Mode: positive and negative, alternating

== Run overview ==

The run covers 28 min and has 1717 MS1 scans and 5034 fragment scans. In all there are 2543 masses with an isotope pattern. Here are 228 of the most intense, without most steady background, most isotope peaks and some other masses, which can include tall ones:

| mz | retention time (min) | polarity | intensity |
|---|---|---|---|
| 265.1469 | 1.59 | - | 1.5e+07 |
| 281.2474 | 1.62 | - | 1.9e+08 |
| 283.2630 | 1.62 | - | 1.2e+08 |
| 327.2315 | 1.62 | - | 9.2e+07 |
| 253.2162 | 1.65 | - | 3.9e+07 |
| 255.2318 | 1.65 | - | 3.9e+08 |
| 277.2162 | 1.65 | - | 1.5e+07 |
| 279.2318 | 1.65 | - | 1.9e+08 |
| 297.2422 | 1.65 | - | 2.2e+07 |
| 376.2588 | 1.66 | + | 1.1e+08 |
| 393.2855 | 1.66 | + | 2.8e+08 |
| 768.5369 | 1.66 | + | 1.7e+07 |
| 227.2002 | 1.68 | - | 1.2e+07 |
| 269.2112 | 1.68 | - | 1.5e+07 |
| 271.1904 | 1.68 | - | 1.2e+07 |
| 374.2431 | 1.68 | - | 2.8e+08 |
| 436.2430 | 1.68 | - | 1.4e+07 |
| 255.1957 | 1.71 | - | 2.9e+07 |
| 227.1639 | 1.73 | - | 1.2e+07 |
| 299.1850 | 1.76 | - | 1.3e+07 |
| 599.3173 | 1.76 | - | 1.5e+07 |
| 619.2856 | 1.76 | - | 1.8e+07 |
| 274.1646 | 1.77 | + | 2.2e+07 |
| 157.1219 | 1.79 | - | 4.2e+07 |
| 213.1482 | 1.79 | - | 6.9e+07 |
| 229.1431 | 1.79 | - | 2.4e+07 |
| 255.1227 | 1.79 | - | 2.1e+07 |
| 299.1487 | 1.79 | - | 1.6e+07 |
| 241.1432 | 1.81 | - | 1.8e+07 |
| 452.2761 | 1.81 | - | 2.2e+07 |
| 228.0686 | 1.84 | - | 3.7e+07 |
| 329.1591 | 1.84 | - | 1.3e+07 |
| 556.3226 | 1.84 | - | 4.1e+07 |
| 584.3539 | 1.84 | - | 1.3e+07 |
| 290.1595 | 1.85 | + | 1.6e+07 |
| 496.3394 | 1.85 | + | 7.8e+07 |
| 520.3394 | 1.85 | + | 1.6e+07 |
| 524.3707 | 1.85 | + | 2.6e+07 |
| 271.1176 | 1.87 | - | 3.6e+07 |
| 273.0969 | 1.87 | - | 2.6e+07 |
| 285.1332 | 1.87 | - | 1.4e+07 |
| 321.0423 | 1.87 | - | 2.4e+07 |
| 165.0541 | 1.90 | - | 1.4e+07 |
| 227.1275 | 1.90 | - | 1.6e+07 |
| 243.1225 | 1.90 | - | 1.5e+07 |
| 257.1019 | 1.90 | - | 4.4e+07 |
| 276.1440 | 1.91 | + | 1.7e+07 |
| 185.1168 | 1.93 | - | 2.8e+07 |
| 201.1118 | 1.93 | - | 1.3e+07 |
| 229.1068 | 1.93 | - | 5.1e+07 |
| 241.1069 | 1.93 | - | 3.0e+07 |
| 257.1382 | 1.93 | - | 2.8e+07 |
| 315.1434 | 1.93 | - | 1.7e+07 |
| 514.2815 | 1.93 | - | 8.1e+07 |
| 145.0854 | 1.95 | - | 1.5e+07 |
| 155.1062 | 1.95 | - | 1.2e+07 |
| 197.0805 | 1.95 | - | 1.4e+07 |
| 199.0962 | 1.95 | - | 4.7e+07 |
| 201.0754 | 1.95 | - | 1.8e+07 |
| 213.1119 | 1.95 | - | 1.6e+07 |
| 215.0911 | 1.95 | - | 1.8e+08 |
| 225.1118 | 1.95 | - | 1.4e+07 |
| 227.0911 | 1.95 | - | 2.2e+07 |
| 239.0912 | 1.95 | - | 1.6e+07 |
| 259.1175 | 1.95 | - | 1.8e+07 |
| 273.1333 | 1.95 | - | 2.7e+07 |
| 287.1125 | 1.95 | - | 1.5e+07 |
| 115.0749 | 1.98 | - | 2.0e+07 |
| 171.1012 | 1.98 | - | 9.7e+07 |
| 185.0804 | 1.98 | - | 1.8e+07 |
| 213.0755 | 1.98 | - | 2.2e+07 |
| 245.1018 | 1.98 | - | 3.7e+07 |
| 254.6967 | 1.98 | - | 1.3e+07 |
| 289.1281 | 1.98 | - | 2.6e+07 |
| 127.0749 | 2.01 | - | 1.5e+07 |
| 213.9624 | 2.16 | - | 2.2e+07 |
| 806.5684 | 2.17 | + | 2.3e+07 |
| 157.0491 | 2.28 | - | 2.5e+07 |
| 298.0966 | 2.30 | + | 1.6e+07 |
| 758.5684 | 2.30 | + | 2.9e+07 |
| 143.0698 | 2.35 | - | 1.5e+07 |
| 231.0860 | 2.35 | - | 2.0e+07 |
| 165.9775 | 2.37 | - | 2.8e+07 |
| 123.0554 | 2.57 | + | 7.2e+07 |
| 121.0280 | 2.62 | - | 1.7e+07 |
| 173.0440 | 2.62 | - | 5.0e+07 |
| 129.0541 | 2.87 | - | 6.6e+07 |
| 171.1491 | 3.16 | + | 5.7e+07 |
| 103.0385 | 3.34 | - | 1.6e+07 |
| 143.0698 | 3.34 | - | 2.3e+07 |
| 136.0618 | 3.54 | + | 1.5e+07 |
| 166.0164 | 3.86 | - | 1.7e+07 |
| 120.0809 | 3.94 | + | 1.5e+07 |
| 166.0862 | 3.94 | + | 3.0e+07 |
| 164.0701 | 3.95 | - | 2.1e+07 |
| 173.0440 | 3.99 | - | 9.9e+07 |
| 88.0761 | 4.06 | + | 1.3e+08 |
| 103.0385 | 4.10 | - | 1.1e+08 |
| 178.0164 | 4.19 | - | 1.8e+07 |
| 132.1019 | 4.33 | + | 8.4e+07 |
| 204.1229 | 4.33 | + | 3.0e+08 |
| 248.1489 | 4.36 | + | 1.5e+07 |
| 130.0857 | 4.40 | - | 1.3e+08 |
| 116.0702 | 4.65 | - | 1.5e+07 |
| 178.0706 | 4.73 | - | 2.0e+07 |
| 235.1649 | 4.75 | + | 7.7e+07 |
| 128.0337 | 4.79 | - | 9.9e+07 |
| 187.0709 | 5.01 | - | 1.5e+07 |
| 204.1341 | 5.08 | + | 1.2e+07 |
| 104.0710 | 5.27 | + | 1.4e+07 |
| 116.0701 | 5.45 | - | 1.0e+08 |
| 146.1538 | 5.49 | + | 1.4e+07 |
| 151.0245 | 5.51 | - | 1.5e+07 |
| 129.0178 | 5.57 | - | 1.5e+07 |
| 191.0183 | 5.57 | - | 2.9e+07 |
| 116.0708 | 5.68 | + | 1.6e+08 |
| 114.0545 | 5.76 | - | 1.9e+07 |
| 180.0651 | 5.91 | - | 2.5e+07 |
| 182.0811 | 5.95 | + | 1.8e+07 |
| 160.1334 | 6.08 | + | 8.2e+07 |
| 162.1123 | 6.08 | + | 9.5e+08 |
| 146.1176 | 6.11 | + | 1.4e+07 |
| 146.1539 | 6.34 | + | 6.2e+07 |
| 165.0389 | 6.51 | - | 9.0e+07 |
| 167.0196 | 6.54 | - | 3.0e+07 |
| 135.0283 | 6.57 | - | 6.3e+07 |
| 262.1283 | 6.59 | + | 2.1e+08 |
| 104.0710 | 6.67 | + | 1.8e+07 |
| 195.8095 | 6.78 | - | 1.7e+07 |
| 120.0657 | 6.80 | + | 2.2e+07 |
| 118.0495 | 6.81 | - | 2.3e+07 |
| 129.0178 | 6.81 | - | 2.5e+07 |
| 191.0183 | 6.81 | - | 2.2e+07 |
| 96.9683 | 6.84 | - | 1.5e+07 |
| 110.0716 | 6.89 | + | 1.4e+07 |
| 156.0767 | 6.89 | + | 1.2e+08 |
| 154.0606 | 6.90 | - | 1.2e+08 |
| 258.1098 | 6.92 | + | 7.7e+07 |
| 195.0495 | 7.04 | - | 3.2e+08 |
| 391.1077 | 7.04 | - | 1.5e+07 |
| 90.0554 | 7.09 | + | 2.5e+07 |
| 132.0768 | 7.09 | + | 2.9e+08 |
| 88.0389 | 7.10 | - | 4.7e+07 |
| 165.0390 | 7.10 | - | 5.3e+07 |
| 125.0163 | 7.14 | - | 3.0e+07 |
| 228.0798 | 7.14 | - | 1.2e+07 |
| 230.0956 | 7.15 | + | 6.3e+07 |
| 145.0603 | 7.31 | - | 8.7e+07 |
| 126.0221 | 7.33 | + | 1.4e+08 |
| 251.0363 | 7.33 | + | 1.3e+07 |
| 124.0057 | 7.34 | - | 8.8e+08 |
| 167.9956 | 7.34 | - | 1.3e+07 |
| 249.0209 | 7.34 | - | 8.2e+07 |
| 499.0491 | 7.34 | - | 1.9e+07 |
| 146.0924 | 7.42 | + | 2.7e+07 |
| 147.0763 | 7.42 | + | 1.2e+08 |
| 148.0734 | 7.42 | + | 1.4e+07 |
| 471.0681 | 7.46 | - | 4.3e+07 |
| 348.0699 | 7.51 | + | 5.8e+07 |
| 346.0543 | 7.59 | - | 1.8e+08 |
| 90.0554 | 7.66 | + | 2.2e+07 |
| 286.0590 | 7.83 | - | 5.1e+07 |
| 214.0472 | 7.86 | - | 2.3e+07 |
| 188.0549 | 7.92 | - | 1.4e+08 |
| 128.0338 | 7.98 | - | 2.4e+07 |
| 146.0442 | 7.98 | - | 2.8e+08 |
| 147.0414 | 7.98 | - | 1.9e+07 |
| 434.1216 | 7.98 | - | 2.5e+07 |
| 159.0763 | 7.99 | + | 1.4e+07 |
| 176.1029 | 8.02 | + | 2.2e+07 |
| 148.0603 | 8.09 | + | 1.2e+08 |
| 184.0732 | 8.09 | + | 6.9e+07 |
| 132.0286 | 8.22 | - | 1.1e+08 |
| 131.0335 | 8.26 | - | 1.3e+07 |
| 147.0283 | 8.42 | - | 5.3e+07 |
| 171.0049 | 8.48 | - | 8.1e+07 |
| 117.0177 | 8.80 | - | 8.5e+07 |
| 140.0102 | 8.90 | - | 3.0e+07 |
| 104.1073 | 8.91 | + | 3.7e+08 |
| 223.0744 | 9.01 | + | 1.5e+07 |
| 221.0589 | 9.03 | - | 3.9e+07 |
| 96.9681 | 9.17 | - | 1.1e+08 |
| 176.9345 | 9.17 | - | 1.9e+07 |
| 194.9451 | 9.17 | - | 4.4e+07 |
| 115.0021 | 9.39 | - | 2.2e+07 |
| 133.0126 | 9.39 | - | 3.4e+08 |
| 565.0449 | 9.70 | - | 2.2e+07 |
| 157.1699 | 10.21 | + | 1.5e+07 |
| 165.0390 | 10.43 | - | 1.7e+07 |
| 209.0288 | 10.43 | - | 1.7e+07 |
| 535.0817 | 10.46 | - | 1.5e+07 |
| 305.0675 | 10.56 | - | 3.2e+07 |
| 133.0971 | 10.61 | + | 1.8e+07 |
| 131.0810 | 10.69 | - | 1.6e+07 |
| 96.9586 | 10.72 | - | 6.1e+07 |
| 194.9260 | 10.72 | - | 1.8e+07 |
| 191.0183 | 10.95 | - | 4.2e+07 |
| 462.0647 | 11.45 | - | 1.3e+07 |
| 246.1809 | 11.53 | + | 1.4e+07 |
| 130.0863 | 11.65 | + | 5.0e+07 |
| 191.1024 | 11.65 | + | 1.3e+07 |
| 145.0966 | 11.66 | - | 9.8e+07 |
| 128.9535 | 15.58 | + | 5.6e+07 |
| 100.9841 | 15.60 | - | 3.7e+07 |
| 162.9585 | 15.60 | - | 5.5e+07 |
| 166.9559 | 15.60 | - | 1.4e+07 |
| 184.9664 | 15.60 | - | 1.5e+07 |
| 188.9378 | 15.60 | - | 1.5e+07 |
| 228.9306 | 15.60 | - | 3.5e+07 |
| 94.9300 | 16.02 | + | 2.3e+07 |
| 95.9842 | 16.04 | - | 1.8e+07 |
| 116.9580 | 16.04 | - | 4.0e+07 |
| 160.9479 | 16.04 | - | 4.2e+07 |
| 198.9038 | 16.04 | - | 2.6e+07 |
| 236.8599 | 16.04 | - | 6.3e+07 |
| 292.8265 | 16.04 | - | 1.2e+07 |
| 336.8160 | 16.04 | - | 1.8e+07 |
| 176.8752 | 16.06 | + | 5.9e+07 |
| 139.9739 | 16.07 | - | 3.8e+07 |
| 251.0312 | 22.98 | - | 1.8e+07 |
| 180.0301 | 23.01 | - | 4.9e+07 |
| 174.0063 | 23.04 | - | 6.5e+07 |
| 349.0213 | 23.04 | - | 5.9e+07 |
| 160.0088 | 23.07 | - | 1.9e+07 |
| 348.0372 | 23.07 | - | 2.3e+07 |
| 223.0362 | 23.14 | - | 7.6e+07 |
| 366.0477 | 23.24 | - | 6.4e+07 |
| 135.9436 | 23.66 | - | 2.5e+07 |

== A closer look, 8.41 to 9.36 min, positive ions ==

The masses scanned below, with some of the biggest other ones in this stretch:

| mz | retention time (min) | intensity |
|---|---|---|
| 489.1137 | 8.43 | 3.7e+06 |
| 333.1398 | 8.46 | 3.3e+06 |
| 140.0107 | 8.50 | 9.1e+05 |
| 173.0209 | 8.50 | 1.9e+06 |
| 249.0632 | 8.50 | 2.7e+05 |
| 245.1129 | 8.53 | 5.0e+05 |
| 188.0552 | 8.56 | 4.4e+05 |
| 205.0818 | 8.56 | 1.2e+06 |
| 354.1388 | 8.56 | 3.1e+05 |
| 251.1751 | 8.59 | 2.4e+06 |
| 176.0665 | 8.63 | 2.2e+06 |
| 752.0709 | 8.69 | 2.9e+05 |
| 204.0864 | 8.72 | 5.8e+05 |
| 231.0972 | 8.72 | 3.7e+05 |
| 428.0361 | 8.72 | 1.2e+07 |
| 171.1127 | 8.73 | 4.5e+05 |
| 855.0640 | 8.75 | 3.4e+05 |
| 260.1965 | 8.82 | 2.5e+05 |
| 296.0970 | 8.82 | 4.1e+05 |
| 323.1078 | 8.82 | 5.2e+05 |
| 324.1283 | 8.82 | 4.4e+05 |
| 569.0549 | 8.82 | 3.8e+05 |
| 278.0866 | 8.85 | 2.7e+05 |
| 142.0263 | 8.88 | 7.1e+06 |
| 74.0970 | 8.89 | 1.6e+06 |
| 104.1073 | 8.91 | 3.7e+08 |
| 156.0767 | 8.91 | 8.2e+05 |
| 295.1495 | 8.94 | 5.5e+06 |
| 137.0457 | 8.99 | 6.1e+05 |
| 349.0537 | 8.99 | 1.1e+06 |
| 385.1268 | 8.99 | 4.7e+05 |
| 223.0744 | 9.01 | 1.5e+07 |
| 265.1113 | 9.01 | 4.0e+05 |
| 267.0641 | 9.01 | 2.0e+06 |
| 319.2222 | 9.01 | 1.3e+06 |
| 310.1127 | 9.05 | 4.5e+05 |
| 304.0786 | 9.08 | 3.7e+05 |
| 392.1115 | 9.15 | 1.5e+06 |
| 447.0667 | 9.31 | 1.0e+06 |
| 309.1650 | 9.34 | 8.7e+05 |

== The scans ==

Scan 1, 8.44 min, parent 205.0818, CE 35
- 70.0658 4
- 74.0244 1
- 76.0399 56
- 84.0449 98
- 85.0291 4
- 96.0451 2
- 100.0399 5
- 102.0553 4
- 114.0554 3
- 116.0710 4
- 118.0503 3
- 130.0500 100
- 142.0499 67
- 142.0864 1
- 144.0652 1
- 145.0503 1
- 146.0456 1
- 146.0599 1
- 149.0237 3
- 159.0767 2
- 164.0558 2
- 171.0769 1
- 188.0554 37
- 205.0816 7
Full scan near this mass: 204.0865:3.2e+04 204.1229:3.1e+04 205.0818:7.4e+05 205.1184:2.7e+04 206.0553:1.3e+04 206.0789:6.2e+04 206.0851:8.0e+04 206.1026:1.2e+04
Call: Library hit: Glutamylglycine; C7H12N2O5; [M+H]+; O=C(CCC(N)C(=O)O)NCC(=O)O. Class: Organic acids and derivatives > Carboxylic acids and derivatives.
Assigned peaks: m/z 205.0816 C7H13N2O5+ precursor | m/z 188.0554 C7H10NO5+ | m/z 159.0767 C6H11N2O3+ | m/z 142.0499 C6H8NO3+ | m/z 130.0500 C5H8NO3+ | m/z 114.0554 C5H8NO2+ | m/z 102.0553 C4H8NO2+ | m/z 96.0451 C5H6NO+ | m/z 84.0449 C4H6NO+ | m/z 76.0399 C2H6NO2+

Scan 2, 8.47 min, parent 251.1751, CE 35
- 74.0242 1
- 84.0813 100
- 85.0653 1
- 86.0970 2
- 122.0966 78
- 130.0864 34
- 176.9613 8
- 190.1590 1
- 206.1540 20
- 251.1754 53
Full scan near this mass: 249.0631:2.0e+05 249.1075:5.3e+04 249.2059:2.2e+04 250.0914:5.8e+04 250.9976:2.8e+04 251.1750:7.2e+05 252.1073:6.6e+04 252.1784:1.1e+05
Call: The ion is C14H23N2O2+. Confidence 1.00. Class: Carboxylic acids and derivatives.
Assigned peaks: m/z 251.1754 C14H23N2O2+ precursor | m/z 206.1540 C13H20NO+ | m/z 130.0864 C6H12NO2+ | m/z 122.0966 C8H12N+ | m/z 84.0813 C5H10N+
Ranked candidates: 2-amino-6-(5-ethyl-2-methylpyridin-1-ium-1-yl)hexanoic acid, CCc1ccc(C)[n+](CCCCC(N)C(=O)O)c1 as [M]+ (34%) | 6-amino-2-(2-phenylethylamino)hexanoic acid, NCCCCC(NCCc1ccccc1)C(=O)O as [M+H]+ (4%) | something else (62%)

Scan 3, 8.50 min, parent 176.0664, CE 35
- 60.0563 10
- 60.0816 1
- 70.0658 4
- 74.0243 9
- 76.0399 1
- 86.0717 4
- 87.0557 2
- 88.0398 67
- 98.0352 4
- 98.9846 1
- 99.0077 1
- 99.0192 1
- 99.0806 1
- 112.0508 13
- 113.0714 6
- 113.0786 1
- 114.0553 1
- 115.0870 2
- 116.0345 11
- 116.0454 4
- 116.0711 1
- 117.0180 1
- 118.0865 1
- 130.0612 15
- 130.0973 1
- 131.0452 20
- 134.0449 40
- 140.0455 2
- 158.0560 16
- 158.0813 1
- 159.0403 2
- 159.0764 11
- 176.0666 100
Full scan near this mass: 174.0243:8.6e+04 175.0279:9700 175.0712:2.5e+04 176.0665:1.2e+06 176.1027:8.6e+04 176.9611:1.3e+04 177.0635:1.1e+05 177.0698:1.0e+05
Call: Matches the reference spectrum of Guanidinosuccinate. Formula C5H9N3O4, ion [M+H]+, structure O=C(O)CC(N=C(N)N)C(=O)O. Compound class: Organic acids and derivatives / Carboxylic acids and derivatives.
Assigned peaks: m/z 176.0666 C5H10N3O4+ precursor | m/z 159.0403 C5H7N2O4+ | m/z 158.0560 C5H8N3O3+ | m/z 140.0455 C5H6N3O2+ | m/z 134.0449 C4H8NO4+ | m/z 131.0452 C4H7N2O3+ | m/z 130.0612 C4H8N3O2+ | m/z 116.0454 C3H6N3O2+ | m/z 116.0345 C4H6NO3+ | m/z 112.0508 C4H6N3O+ | m/z 99.0077 C4H3O3+ | m/z 98.0352 C3H4N3O+ | m/z 88.0398 C3H6NO2+ | m/z 87.0557 C3H7N2O+ | m/z 86.0717 C3H8N3+ | m/z 74.0243 C2H4NO2+

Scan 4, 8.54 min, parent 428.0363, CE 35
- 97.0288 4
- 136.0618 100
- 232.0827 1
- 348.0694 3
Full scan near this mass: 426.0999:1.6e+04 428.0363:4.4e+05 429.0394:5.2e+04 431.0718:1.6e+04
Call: [M+H]+ of C10H15N5O10P2; probably Adenosine 5'-diphosphate, Nc1ncnc2c1ncn2C1OC(COP(=O)(O)OP(=O)(O)O)C(O)C1O or a near isomer. Confidence 0.87. Class: Purine nucleotides.
Ranked candidates for C10H15N5O10P2 [M+H]+: Adenosine 5'-diphosphate, Nc1ncnc2c1ncn2C1OC(COP(=O)(O)OP(=O)(O)O)C(O)C1O (46%) | Adenosine 3',5'-diphosphate, Nc1ncnc2c1ncn2C1OC(COP(=O)(O)O)C(OP(=O)(O)O)C1O (5%) | something else (49%)

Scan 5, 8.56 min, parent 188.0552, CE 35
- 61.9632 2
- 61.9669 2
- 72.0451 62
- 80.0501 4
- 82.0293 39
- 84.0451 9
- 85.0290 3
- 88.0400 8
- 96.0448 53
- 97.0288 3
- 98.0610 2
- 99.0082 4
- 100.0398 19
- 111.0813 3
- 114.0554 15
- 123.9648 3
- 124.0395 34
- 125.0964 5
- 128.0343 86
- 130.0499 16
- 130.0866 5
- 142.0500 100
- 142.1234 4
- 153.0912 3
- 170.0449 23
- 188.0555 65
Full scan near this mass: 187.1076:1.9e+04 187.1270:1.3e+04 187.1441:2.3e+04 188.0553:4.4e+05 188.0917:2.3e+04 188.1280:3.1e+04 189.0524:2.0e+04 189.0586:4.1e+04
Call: Elutes with scan 1, and together they fit one molecule, C7H12N2O5, as [M+H]+ there and [M+H-NH3]+ here. That would make the ion C7H10NO5+.
Assigned peaks: m/z 188.0555 C7H10NO5+ precursor | m/z 170.0449 C7H8NO4+ | m/z 142.0500 C6H8NO3+ | m/z 130.0499 C5H8NO3+ | m/z 128.0343 C5H6NO3+ | m/z 124.0395 C6H6NO2+ | m/z 114.0554 C5H8NO2+ | m/z 100.0398 C4H6NO2+ | m/z 96.0448 C5H6NO+ | m/z 88.0400 C3H6NO2+ | m/z 84.0451 C4H6NO+ | m/z 82.0293 C4H4NO+ | m/z 72.0451 C3H6NO+
Ranked candidates for C7H9NO5 [M+H]+: O=CC=CNC(CC(=O)O)C(=O)O (in silico) (19%) | 2-[(2-oxocyclopropyl)amino]butanedioic acid, O=C(O)CC(NC1CC1=O)C(=O)O (3%) | something else (78%)

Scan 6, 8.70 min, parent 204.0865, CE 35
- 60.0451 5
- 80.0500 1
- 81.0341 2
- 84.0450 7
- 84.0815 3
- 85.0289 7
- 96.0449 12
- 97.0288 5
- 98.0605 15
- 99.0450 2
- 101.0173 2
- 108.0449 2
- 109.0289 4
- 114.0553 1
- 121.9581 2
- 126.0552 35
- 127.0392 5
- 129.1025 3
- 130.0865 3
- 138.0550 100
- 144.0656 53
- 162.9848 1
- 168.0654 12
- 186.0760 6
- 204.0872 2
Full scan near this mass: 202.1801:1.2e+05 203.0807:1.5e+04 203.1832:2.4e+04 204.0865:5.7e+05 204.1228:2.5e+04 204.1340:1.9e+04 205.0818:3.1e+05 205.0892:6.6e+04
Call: The ion is C8H14NO5+. Confidence 1.00. Class: Organooxygen compounds.
Assigned peaks: m/z 204.0872 C8H14NO5+ precursor | m/z 186.0760 C8H12NO4+ | m/z 168.0654 C8H10NO3+ | m/z 144.0656 C6H10NO3+ | m/z 138.0550 C7H8NO2+ | m/z 127.0392 C6H7O3+ | m/z 126.0552 C6H8NO2+ | m/z 109.0289 C6H5O2+ | m/z 98.0605 C5H8NO+ | m/z 97.0288 C5H5O2+ | m/z 96.0449 C5H6NO+ | m/z 85.0289 C4H5O2+ | m/z 84.0450 C4H6NO+ | m/z 60.0451 C2H6NO+

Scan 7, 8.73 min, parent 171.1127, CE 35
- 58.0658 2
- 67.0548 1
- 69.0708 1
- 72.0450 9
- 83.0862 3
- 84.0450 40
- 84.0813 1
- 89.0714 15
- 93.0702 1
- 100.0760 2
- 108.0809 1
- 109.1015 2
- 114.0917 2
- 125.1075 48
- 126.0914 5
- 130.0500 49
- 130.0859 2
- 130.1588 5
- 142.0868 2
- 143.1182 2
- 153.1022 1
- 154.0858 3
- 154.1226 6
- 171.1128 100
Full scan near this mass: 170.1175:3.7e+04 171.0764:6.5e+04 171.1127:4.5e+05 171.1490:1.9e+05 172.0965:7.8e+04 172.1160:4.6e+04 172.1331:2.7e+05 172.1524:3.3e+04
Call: C8H15N2O2+; most likely C8H14N2O2 as [M+H]+. No structure assigned. Confidence 0.94. Class: Carboxylic acids and derivatives.
Assigned peaks: m/z 171.1128 C8H15N2O2+ precursor | m/z 154.0858 C8H12NO2+ | m/z 143.1182 C7H15N2O+ | m/z 126.0914 C7H12NO+ | m/z 125.1075 C7H13N2+ | m/z 114.0917 C6H12NO+ | m/z 89.0714 C3H9N2O+ | m/z 84.0450 C4H6NO+ | m/z 83.0862 C6H11+ | m/z 72.0450 C3H6NO+ | m/z 58.0658 C3H8N+

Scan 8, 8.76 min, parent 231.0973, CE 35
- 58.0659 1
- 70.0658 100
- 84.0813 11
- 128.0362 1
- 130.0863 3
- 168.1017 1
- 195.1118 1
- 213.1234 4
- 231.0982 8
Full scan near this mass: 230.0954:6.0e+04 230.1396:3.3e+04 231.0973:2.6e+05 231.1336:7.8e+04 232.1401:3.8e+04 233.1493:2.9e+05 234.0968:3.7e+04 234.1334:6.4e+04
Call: Tentatively H-Pro-Asp-OH, O=C(O)CC(NC(=O)C1CCCN1)C(=O)O or a related isomer (C9H14N2O5, [M+H]+). Confidence 0.61.
Assigned peaks: m/z 231.0982 C9H15N2O5+ precursor | m/z 84.0813 C5H10N+ | m/z 70.0658 C4H8N+

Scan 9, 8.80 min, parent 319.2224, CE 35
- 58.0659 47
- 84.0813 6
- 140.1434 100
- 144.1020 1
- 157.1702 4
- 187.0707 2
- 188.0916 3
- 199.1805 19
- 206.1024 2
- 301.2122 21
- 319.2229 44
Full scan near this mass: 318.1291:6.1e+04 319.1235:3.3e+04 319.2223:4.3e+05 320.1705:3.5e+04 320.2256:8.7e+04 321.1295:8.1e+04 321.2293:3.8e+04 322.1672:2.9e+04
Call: C15H31N2O5+; most likely C15H30N2O5 as [M+H]+. No structure assigned. Confidence 0.80. Class: Organooxygen compounds.
Assigned peaks: m/z 319.2229 C15H31N2O5+ precursor | m/z 301.2122 C15H29N2O4+ | m/z 199.1805 C11H23N2O+ | m/z 157.1702 C9H21N2+ | m/z 140.1434 C9H18N+ | m/z 84.0813 C5H10N+ | m/z 58.0659 C3H8N+
Ranked candidates for C15H30N2O5 [M+H]+: CC1(C)CC(NC(C=O)C(O)C(O)C(O)CO)CC(C)(C)N1 (in silico) (20%) | something else (80%)

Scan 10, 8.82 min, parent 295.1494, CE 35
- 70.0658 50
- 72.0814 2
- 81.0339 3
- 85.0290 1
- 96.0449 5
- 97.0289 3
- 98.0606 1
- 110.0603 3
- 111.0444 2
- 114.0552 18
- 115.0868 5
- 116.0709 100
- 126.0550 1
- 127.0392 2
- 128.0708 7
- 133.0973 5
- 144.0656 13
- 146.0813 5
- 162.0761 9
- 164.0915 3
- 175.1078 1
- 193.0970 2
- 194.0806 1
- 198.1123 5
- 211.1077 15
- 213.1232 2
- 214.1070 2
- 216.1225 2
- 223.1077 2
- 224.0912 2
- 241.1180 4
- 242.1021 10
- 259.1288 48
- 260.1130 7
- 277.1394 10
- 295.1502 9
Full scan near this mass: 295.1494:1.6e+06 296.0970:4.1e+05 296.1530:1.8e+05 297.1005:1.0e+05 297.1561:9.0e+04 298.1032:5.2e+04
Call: C11H23N2O7+; most likely C11H22N2O7 as [M+H]+. No structure assigned. Confidence 0.96.
Assigned peaks: m/z 295.1502 C11H23N2O7+ precursor | m/z 277.1394 C11H21N2O6+ | m/z 260.1130 C11H18NO6+ | m/z 259.1288 C11H19N2O5+ | m/z 242.1021 C11H16NO5+ | m/z 241.1180 C11H17N2O4+ | m/z 211.1077 C10H15N2O3+ | m/z 198.1123 C10H16NO3+ | m/z 162.0761 C6H12NO4+ | m/z 146.0813 C6H12NO3+ | m/z 144.0656 C6H10NO3+ | m/z 133.0973 C5H13N2O2+ | m/z 128.0708 C6H10NO2+ | m/z 116.0709 C5H10NO2+ | m/z 115.0868 C5H11N2O+ | m/z 114.0552 C5H8NO2+ | m/z 96.0449 C5H6NO+ | m/z 70.0658 C4H8N+

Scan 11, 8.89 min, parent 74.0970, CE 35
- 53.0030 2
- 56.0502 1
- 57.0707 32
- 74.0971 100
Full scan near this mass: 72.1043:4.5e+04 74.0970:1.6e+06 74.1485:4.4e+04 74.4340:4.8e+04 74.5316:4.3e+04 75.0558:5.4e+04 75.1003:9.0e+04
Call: The ion is C4H12N+. Confidence 1.00. Class: Organonitrogen compounds.
Assigned peaks: m/z 74.0971 C4H12N+ precursor | m/z 57.0707 C4H9+

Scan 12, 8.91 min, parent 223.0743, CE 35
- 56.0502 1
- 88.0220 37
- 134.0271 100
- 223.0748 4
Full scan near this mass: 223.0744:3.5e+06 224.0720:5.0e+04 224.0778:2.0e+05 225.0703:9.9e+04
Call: Likely Cystathionine, NC(CCSCC(N)C(=O)O)C(=O)O (C7H14N2O4S, [M+H]+). Confidence 0.89. Class: Carboxylic acids and derivatives.
Assigned peaks: m/z 223.0748 C7H15N2O4S+ precursor | m/z 134.0271 C4H8NO2S+ | m/z 88.0220 C3H6NS+
Ranked candidates for C7H14N2O4S [M+H]+: Cystathionine, NC(CCSCC(N)C(=O)O)C(=O)O (89%) | something else (11%)

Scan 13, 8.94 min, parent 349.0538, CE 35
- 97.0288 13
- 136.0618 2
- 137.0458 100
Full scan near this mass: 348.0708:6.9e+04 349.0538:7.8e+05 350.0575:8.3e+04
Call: [M+H]+ of C10H13N4O8P; best candidate, uncertain: Inosine-5'-monophosphate, O=c1nc[nH]c2c1ncn2C1OC(COP(=O)(O)O)C(O)C1O. Confidence 0.68. Class: Purine nucleotides.
Assigned peaks: m/z 97.0288 C5H5O2+
Ranked candidates for C10H13N4O8P [M+H]+: Inosine-5'-monophosphate, O=c1nc[nH]c2c1ncn2C1OC(COP(=O)(O)O)C(O)C1O (68%) | something else (32%)

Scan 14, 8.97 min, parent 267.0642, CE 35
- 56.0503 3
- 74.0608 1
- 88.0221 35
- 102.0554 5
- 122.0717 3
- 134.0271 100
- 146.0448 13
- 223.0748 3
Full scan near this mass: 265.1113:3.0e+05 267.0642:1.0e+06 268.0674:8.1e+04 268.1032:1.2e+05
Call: Tentative composition C8H15N2O6S+. Confidence 0.72. Class: Carboxylic acids and derivatives.
Assigned peaks: m/z 146.0448 C5H8NO4+ | m/z 134.0271 C4H8NO2S+ | m/z 102.0554 C4H8NO2+ | m/z 88.0221 C3H6NS+

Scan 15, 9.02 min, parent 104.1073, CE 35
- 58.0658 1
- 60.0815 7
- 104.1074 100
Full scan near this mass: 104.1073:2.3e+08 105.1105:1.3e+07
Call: Likely Choline, C[N+](C)(C)CCO (C5H14NO, [M]+). Confidence 0.78. Class: Organonitrogen compounds.
Assigned peaks: m/z 104.1074 C5H14NO+ precursor | m/z 60.0815 C3H10N+ protonated trimethylamine | m/z 58.0658 C3H8N+ dimethyliminium
Ranked candidates for C5H14NO [M]+: Choline, C[N+](C)(C)CCO (78%) | something else (22%)

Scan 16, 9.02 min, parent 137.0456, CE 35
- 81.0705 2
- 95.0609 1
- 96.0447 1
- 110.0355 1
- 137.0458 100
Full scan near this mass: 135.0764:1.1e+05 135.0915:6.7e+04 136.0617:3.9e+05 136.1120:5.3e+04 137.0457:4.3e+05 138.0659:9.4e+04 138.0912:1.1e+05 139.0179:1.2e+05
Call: Appears at about the same time as scan 13, which has this ion among its fragments, so it may be a piece formed before the scan. From this scan alone: Tentative composition C5H5N4O+.

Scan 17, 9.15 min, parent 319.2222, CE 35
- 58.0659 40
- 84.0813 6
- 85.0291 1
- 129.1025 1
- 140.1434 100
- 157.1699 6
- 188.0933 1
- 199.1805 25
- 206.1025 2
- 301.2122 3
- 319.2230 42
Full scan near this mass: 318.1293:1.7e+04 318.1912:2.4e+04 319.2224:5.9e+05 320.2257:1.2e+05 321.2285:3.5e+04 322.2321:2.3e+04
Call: C15H31N2O5+; most likely C15H30N2O5 as [M+H]+. No structure assigned. Confidence 0.79. Class: Organooxygen compounds.
Assigned peaks: m/z 319.2230 C15H31N2O5+ precursor | m/z 199.1805 C11H23N2O+ | m/z 157.1699 C9H21N2+ | m/z 140.1434 C9H18N+ | m/z 84.0813 C5H10N+ | m/z 58.0659 C3H8N+
Ranked candidates for C15H30N2O5 [M+H]+: CC1(C)CC(NC(C=O)C(O)C(O)C(O)CO)CC(C)(C)N1 (in silico) (20%) | something else (80%)

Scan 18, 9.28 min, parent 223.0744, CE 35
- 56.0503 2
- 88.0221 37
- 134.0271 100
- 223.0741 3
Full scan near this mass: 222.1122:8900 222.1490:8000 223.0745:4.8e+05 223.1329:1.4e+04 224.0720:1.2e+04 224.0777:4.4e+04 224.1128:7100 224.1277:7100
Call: Likely Cystathionine, NC(CCSCC(N)C(=O)O)C(=O)O (C7H14N2O4S, [M+H]+). Confidence 0.89. Class: Carboxylic acids and derivatives.
Assigned peaks: m/z 223.0741 C7H15N2O4S+ precursor | m/z 134.0271 C4H8NO2S+ | m/z 88.0221 C3H6NS+
Ranked candidates for C7H14N2O4S [M+H]+: Cystathionine, NC(CCSCC(N)C(=O)O)C(=O)O (89%) | something else (11%)

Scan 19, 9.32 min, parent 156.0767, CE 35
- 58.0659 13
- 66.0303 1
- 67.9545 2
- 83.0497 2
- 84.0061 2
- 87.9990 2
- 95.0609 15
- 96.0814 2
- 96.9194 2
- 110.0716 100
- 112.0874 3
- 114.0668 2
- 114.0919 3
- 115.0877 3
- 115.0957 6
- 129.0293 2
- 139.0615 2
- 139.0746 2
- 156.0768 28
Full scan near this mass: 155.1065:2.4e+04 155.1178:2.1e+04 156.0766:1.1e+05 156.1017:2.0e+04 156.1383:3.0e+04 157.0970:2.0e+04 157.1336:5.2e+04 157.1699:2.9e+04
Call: Likely histidine, NC(Cc1c[nH]cn1)C(=O)O (C6H9N3O2, [M+H]+). Confidence 0.88. Class: Carboxylic acids and derivatives.
Assigned peaks: m/z 156.0768 C6H10N3O2+ precursor | m/z 110.0716 C5H8N3+ histidine immonium | m/z 95.0609 C5H7N2+ | m/z 58.0659 C3H8N+
Ranked candidates for C6H9N3O2 [M+H]+: histidine, NC(Cc1c[nH]cn1)C(=O)O (88%) | something else (12%)

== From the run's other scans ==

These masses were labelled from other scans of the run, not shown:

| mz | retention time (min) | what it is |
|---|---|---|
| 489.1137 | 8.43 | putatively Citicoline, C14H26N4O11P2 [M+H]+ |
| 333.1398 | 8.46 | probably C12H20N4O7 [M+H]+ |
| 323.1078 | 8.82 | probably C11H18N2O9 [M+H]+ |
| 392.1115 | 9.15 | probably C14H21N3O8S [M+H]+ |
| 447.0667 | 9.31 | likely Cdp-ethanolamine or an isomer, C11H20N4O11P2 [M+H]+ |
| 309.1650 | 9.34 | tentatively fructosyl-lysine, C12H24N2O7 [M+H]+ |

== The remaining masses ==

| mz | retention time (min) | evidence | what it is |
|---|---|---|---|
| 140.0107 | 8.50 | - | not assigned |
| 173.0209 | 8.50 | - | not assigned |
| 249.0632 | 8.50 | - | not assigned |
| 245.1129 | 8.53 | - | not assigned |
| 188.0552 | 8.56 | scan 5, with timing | probably [M+H-NH3]+ of the molecule that gives 205.0818 (putatively Glutamylglycine) |
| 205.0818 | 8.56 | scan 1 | putatively Glutamylglycine, C7H12N2O5 [M+H]+ |
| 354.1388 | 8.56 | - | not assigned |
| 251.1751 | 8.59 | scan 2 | C14H23N2O2+ |
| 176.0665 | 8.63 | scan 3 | putatively Guanidinosuccinate, C5H9N3O4 [M+H]+ |
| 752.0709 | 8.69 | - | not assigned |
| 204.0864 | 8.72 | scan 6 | C8H14NO5+ |
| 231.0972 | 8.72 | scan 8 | tentatively H-Pro-Asp-OH or an isomer, C9H14N2O5 [M+H]+ |
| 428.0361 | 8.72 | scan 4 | likely Adenosine 5'-diphosphate or an isomer, C10H15N5O10P2 [M+H]+ |
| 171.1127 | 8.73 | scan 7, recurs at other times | probably C8H14N2O2 [M+H]+ (perhaps background, or a peak's tail) |
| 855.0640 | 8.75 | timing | probably [2M+H]+ of the molecule that gives 428.0361 (likely Adenosine 5'-diphosphate or an isomer) |
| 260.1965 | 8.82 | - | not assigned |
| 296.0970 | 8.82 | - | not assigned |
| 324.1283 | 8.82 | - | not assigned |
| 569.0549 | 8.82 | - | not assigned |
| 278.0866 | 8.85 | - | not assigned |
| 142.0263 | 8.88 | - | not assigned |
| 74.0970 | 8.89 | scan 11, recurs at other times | C4H12N+ (perhaps background, or a peak's tail) |
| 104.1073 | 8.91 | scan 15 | likely Choline, C5H14NO [M]+ |
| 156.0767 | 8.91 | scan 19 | likely histidine, C6H9N3O2 [M+H]+ |
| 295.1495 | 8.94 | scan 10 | probably C11H22N2O7 [M+H]+ |
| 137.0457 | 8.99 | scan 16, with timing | C5H5N4O+, probably an in-source fragment of the molecule that gives 349.0537 (tentatively Inosine-5'-monophosphate) |
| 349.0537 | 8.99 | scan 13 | tentatively Inosine-5'-monophosphate, C10H13N4O8P [M+H]+ |
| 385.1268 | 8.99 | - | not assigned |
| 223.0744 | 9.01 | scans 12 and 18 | likely Cystathionine, C7H14N2O4S [M+H]+ |
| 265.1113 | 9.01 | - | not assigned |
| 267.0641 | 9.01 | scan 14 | tentatively C8H15N2O6S+ |
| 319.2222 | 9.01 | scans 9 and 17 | probably C15H30N2O5 [M+H]+ |
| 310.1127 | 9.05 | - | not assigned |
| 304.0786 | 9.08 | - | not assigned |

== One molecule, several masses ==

- At 8.56 min, 2 masses probably come from one molecule, putatively Glutamylglycine (C7H12N2O5): 205.0818 [M+H]+ and 188.0552 [M+H-NH3]+.
- At 8.72 min, 2 masses probably come from one molecule, likely Adenosine 5'-diphosphate or an isomer (C10H15N5O10P2): 428.0361 [M+H]+ and 855.0640 [2M+H]+.
- At 8.99 min, 2 masses probably come from one molecule, tentatively Inosine-5'-monophosphate (C10H13N4O8P): 349.0537 [M+H]+ and 137.0457 fragment.